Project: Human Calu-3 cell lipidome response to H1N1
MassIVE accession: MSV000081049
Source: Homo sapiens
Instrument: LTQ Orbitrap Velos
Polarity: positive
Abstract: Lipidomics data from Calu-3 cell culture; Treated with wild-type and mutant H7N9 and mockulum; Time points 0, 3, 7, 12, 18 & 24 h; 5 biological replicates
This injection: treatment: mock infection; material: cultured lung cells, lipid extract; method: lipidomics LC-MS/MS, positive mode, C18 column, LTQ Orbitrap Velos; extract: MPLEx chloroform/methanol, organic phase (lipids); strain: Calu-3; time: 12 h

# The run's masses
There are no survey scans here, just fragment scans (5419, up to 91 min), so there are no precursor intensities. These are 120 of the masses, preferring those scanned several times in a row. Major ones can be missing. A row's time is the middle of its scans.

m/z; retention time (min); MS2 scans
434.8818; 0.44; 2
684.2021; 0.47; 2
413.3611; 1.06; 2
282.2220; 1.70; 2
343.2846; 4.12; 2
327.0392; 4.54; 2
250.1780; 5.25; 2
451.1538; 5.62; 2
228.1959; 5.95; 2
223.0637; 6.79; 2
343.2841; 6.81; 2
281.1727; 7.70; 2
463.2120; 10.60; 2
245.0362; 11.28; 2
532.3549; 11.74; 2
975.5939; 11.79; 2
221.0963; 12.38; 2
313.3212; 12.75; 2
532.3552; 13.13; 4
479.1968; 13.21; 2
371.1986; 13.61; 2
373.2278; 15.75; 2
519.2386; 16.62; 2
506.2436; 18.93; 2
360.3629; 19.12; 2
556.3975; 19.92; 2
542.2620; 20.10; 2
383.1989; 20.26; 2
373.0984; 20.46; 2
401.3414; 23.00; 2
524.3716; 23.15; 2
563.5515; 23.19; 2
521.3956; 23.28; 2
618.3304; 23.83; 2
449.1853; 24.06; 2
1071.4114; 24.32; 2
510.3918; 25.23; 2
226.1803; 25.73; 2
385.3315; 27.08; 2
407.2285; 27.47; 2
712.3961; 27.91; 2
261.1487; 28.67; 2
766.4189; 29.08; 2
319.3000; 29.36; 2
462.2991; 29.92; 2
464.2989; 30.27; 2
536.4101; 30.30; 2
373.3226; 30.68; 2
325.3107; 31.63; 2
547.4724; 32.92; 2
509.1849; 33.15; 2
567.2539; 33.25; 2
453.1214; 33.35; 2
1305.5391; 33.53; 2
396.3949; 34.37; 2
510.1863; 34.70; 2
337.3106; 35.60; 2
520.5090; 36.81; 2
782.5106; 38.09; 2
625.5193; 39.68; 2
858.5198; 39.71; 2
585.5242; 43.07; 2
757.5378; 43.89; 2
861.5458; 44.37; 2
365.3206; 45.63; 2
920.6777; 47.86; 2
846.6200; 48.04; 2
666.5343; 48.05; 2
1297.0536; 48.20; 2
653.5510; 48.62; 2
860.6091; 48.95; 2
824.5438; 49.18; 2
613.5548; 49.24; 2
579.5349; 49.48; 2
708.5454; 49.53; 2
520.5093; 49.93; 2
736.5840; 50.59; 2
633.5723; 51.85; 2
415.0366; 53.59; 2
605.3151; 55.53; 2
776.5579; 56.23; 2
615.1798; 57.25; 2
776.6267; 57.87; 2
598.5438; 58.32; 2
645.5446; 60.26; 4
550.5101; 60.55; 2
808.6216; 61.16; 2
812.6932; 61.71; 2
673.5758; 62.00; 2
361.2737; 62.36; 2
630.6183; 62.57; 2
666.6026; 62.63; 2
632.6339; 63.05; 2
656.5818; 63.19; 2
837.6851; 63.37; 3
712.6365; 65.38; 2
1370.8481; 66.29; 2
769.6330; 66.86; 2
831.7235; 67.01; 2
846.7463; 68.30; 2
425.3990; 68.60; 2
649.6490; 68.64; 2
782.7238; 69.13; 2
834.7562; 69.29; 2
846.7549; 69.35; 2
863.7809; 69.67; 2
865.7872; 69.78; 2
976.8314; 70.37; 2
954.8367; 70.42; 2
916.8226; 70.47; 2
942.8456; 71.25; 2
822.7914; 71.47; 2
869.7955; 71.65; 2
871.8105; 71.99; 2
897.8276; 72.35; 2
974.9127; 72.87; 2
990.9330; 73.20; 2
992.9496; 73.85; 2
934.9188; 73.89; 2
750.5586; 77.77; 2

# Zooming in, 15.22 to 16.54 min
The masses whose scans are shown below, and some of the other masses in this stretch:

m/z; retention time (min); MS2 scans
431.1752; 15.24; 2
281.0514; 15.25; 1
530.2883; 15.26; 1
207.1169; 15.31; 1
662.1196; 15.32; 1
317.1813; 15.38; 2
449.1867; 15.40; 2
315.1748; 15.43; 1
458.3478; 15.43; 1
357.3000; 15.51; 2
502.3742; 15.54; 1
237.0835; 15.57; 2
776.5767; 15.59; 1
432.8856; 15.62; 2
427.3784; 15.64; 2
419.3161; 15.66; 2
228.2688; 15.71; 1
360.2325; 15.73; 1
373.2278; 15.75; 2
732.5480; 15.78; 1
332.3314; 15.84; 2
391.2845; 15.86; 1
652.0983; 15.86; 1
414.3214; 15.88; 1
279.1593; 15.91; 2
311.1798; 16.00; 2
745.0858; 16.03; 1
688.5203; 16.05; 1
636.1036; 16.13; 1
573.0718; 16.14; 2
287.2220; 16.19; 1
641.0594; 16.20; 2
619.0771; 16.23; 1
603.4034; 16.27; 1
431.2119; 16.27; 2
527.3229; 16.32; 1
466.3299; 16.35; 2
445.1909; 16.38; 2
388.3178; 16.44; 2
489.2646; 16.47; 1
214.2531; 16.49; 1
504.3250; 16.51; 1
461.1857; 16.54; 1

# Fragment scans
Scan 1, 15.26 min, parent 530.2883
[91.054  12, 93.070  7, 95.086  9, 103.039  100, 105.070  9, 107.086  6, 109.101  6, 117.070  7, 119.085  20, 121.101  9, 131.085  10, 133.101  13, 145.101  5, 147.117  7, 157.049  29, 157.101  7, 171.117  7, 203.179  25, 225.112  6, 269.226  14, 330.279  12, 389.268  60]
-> Likely formula C26H44NO8P ([M+H]+, ion C26H45NO8P+). Class: Glycerophospholipids.
Peaks:
- 389.268 C24H37O4+
- 330.279 C22H36NO+
- 269.226 C20H29+
- 225.112 C12H17O4+
- 203.179 C15H23+
- 171.117 C13H15+
- 157.101 C12H13+
- 157.049 C7H9O4+
- 147.117 C11H15+
- 145.101 C11H13+
- 133.101 C10H13+
- 131.085 C10H11+
- 121.101 C9H13+
- 119.085 C9H11+
- 117.070 C9H9+
- 109.101 C8H13+
- 107.086 C8H11+
- 105.070 C8H9+
- 103.039 C4H7O3+
- 95.086 C7H11+
- 93.070 C7H9+
- 91.054 C7H7+
Chance of each structure for C26H44NO8P [M+H]+:
- CCCCCC=CCC=CCC=CCC=CCCCC(=O)OCC(COP(=O)(O)OCCN)OC=O (in silico): 7%
- CCCCCC=CCC=CCC=CCC=CCCCC(=O)OC(COC=O)COP(=O)(O)OCCN (in silico): 6%
- none of these: 87%

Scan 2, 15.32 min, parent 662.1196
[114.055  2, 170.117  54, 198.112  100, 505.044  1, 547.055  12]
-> Candidate ion formulas, none certain: C25H28NO20+ 0.71. Under C25H28NO20+: assigned ions: 547.055 C20H19O18+, 198.112 C10H16NO3+, 170.117 C9H16NO2+.

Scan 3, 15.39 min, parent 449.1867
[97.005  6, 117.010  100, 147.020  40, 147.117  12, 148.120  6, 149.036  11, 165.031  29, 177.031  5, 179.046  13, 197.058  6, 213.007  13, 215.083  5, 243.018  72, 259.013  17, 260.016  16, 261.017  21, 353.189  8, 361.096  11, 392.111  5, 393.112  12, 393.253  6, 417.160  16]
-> Best ion formula, uncertain: C20H35O7P2+.
Peaks:
- 417.160 C19H31O6P2+ loss of CH4O
- 361.096 C15H23O6P2+ loss of C5H12O
- 353.189 C19H30O4P+ loss of CH5O3P
- 259.013 C6H13O7P2+
- 243.018 C6H13O6P2+
- 215.083 C10H16O3P+
- 213.007 C5H11O5P2+
- 179.046 C6H12O4P+
- 177.031 C6H10O4P+
- 165.031 C5H10O4P+
- 149.036 C5H10O3P+
- 147.117 C11H15+
- 147.020 C5H8O3P+
- 97.005 CH6O3P+

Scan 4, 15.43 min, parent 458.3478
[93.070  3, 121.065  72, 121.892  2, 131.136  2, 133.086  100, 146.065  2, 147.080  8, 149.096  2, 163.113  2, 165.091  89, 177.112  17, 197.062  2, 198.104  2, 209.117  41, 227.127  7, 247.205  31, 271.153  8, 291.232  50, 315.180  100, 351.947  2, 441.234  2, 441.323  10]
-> Likely formula C25H44O6 ([M+NH4]+, ion C25H48NO6+).
Peaks:
- 441.323 C25H45O6+ loss of NH3
- 315.180 C16H27O6+
- 271.153 C14H23O5+
- 247.205 C17H27O+
- 227.127 C12H19O4+
- 209.117 C12H17O3+
- 165.091 C10H13O2+
- 147.080 C10H11O+
- 121.065 C8H9O+
Chance of each structure for C25H44O6 [M+NH4]+:
- CCCCCCC(C)(C)c1ccc(OCCOCCOCCOCCOCCO)cc1: 43%
- CCCCCCCCCc1ccc(OCCOCCOCCOCCOCCO)cc1: 11%
- CCCCCC(C)(CC)c1ccc(OCCOCCOCCOCCOCCO)cc1: 4%
- CCC(C)CCC(CC)c1ccc(OCCOCCOCCOCCOCCO)cc1: 4%
- none of these: 38%

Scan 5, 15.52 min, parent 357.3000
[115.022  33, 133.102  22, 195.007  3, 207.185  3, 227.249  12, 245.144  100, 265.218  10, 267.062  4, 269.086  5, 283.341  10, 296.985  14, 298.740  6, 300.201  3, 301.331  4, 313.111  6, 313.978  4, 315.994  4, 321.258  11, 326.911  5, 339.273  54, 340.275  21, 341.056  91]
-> Ion formula C21H41O4+; adduct and structure open. This scan alone may not settle the call. Much of the strong signal is not assigned to this ion.

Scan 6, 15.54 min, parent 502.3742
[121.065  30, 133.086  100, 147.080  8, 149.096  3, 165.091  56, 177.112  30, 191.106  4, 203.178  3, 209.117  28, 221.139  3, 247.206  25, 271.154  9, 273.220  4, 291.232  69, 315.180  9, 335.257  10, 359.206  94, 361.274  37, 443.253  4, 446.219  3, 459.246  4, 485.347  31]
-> Tentatively CCCCCCCCCc1ccc(OCCOCCOCCOCCOCCOCCO)cc1 or a related isomer (C27H48O7, [M+NH4]+).
Peaks:
- 485.347 C27H49O7+ loss of NH3
- 359.206 C18H31O7+
- 315.180 C16H27O6+
- 271.154 C14H23O5+
- 247.206 C17H27O+
- 209.117 C12H17O3+
- 165.091 C10H13O2+
- 147.080 C10H11O+
- 121.065 C8H9O+
Chance of each structure for C27H48O7 [M+NH4]+:
- CCCCCCCCCc1ccc(OCCOCCOCCOCCOCCOCCO)cc1: 21%
- CCCCCCC(C)(C)c1ccc(OCCOCCOCCOCCOCCOCCO)cc1: 9%
- none of these: 70%

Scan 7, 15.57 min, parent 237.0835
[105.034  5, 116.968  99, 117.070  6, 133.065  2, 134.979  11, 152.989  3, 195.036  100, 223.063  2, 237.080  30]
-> Likely inorganic or metal-containing ion.

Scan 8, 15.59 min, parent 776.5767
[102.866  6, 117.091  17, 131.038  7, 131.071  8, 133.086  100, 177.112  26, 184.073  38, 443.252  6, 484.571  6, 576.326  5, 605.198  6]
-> Small ions: 133.086 C6H13O3+, 131.071 C6H11O3+. Possible markers: 133.086 (polyethylene glycol unit).

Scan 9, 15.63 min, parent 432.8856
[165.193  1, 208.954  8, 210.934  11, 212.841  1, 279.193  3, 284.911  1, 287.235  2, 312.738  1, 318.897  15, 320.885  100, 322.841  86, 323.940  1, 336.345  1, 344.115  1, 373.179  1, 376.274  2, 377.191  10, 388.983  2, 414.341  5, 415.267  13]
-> Likely inorganic or metal-containing ion. This scan alone may not settle the call.

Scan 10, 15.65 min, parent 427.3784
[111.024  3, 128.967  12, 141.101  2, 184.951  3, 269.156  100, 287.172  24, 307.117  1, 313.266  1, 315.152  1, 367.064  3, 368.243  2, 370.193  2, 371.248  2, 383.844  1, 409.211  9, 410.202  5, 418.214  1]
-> Ion formula C26H51O4+; adduct and structure open. This scan alone may not settle the call. Much of the strong signal is not assigned to this ion.

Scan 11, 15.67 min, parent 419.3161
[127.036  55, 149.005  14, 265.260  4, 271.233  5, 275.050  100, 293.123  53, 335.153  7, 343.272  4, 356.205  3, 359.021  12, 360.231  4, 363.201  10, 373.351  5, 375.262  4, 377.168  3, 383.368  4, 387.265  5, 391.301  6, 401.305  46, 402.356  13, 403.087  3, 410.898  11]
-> Best ion formula, uncertain: C26H43O4+. Much of the strong signal is not assigned to this ion.

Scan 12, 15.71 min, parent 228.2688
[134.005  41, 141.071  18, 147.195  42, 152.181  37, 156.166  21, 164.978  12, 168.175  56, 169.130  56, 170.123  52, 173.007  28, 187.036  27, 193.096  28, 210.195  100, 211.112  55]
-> Best ion formula, uncertain: C15H34N+. Much of the strong signal is not assigned to this ion.

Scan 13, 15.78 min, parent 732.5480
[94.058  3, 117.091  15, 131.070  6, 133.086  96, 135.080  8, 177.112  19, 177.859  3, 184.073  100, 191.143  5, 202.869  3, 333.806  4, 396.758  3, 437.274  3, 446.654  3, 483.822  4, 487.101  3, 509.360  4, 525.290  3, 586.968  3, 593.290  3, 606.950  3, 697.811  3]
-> Small ions: 135.080 C9H11O+, 133.086 C6H13O3+, 117.091 C6H13O2+. Possible markers: 133.086 (polyethylene glycol unit).

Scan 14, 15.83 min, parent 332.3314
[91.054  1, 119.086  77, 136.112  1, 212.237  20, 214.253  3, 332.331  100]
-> Ion formula C23H42N+; adduct and structure open. Class: Benzene and substituted derivatives.
Peaks:
- 332.331 precursor
- 214.253 C14H32N+
- 212.237 C14H30N+
- 119.086 C9H11+

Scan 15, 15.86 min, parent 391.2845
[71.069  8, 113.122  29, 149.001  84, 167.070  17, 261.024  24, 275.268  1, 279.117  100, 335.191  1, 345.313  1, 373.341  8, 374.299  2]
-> Best ion formula, uncertain: C24H39O4+. Much of the strong signal is not assigned to this ion.

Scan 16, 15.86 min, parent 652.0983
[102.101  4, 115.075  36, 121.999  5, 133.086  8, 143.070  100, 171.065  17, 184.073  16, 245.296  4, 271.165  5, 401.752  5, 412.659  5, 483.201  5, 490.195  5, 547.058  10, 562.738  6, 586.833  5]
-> Small ions: 143.070 C7H11O3+, 133.086 C6H13O3+, 115.075 C6H11O2+.

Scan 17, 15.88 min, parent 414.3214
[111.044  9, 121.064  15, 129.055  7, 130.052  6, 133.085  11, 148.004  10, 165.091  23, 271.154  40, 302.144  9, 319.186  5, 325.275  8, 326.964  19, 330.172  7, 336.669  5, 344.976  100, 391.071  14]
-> Best ion formula, uncertain: C23H44NO5+. This ion alone may not settle the call.

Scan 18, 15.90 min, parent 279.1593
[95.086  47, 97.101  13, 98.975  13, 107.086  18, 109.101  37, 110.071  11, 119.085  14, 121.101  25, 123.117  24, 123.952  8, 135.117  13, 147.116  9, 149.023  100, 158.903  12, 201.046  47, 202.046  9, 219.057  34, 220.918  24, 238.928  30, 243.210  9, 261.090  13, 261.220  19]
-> Likely formula C16H22O4 ([M+H]+, ion C16H23O4+).
Peaks:
- 149.023 C8H5O3+
- 147.116 C11H15+
- 135.117 C10H15+
- 123.117 C9H15+
- 121.101 C9H13+
- 119.085 C9H11+
- 109.101 C8H13+
- 107.086 C8H11+
- 97.101 C7H13+
- 95.086 C7H11+

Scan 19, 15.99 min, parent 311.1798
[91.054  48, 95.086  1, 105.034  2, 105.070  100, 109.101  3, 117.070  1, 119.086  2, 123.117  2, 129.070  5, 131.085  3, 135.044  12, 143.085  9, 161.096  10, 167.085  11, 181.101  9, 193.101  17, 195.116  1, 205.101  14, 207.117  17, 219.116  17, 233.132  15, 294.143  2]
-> Mass differences fit C6H6 to 233.132. Candidate ion formulas, none certain: C24H23+ 0.78; C16H27N2O2S+ 0.16. Under C24H23+: peaks explained: 233.132 C18H17+, 219.116 C17H15+, 207.117 C16H15+, 205.101 C16H13+, 193.101 C15H13+, 181.101 C14H13+, 167.085 C13H11+, 143.085 C11H11+, 129.070 C10H9+, 105.070 C8H9+, 91.054 C7H7+.

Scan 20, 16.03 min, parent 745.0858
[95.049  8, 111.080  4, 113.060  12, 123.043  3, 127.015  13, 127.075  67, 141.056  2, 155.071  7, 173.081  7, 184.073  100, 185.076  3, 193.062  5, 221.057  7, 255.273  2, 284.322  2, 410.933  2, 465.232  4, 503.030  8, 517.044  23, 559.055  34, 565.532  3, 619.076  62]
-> Small ions: 155.071 C8H11O3+, 113.060 C6H9O2+, 95.049 C6H7O+.

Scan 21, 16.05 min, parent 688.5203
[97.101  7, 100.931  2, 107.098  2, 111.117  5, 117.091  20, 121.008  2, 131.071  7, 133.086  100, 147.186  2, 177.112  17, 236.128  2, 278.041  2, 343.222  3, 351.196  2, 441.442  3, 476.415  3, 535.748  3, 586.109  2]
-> Tentatively CCCCCCCCCCCCOCCOCCOCCOCCOCCOCCOCCOCCOCCOCCOCCO or a related isomer (C34H70O12, [M+NH4]+).
Peaks:
- 177.112 C8H17O4+
- 133.086 C6H13O3+
- 131.071 C6H11O3+
- 117.091 C6H13O2+
- 111.117 C8H15+
- 97.101 C7H13+

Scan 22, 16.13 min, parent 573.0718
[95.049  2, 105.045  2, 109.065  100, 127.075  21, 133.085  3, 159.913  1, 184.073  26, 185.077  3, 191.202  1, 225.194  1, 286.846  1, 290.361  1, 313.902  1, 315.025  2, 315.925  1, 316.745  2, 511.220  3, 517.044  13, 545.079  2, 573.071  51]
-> Small ions: 127.075 C7H11O2+, 109.065 C7H9O+.

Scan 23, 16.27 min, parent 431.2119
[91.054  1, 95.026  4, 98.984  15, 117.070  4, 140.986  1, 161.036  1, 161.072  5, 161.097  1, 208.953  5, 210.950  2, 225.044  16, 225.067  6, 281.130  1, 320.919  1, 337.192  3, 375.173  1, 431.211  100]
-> Small ions: 117.070 C9H9+, 91.054 C7H7+.

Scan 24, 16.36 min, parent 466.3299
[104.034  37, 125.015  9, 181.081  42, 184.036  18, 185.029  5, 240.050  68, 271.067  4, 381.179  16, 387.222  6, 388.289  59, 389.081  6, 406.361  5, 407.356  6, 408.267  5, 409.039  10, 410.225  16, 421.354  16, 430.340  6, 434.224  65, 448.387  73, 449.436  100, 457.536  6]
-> Ion formula C23H49NO6P+; adduct and structure open. This scan alone may not settle the call.

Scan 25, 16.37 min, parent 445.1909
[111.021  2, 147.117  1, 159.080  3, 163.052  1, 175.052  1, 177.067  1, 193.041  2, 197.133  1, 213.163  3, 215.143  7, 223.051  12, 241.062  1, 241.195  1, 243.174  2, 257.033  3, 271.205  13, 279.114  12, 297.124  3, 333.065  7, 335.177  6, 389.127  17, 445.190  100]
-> Mass differences fit C4H8 to 389.127. Small ions: 147.117 C11H15+. Candidate ion formulas, none certain: C21H35O6P2+ 0.19.

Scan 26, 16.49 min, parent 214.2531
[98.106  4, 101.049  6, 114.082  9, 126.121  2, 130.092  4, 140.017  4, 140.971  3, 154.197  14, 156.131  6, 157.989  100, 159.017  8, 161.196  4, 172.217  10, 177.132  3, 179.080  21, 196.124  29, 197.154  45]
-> Ion formula C14H32N+; adduct and structure open. Much of the strong signal is not assigned to this ion.

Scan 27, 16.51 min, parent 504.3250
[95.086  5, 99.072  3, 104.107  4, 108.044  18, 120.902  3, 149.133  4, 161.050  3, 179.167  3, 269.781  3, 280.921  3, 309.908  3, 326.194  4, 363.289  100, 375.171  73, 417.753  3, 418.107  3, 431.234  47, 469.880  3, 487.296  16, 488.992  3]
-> Best ion formula, uncertain: C29H47NO4P+. This scan alone may not settle the call.
Peaks:
- 487.296 C29H44O4P+ loss of NH3
- 431.234 C25H36O4P+ loss of C4H11N
- 375.171 C21H28O4P+
- 149.133 C11H17+
- 95.086 C7H11+

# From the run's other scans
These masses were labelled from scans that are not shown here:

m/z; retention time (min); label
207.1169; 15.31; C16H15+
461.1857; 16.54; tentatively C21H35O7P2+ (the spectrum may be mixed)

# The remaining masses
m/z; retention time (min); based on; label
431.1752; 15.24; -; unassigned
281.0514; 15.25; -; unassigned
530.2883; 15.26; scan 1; probably C26H44NO8P [M+H]+
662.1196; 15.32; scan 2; unassigned
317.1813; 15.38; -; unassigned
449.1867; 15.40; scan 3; tentatively C20H35O7P2+
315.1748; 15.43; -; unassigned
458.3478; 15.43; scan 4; probably C25H44O6 [M+NH4]+
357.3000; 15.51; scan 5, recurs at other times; probably C21H41O4+ (the spectrum may be mixed) (perhaps background, or a peak's tail)
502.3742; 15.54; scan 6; tentatively CCCCCCCCCc1ccc(OCCOCCOCCOCCOCCOCCO)cc1 or an isomer, C27H48O7 [M+NH4]+, usually a lab contaminant
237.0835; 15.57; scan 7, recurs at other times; probably an inorganic or metal-containing ion (perhaps background, or a peak's tail)
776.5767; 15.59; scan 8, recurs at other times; unassigned (perhaps background, or a peak's tail)
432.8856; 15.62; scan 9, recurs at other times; probably an inorganic or metal-containing ion (perhaps background, or a peak's tail)
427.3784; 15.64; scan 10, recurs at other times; probably C26H51O4+ (the spectrum may be mixed) (perhaps background, or a peak's tail)
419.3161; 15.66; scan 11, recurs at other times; tentatively C26H43O4+ (the spectrum may be mixed) (perhaps background, or a peak's tail)
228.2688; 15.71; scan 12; tentatively C15H34N+ (the spectrum may be mixed)
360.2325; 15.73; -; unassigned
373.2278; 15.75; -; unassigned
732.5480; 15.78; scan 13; unassigned
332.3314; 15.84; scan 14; C23H42N+
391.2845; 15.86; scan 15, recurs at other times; tentatively C24H39O4+ (the spectrum may be mixed) (perhaps background, or a peak's tail)
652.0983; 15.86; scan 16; unassigned
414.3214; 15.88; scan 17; tentatively C23H44NO5+
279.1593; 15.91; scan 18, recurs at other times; probably C16H22O4 [M+H]+ (perhaps background, or a peak's tail)
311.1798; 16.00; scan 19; unassigned
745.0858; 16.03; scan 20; unassigned
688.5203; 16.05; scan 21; tentatively CCCCCCCCCCCCOCCOCCOCCOCCOCCOCCOCCOCCOCCOCCOCCO or an isomer, C34H70O12 [M+NH4]+, usually a lab contaminant
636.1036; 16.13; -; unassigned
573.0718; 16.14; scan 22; unassigned
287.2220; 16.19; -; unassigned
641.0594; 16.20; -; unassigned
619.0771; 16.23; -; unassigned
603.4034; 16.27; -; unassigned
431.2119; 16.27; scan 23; unassigned
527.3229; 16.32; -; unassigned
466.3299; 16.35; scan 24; probably C23H49NO6P+
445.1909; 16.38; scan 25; unassigned
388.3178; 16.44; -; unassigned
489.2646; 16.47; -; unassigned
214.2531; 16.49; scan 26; probably C14H32N+ (the spectrum may be mixed)
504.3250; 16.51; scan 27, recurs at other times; tentatively C29H47NO4P+ (perhaps background, or a peak's tail)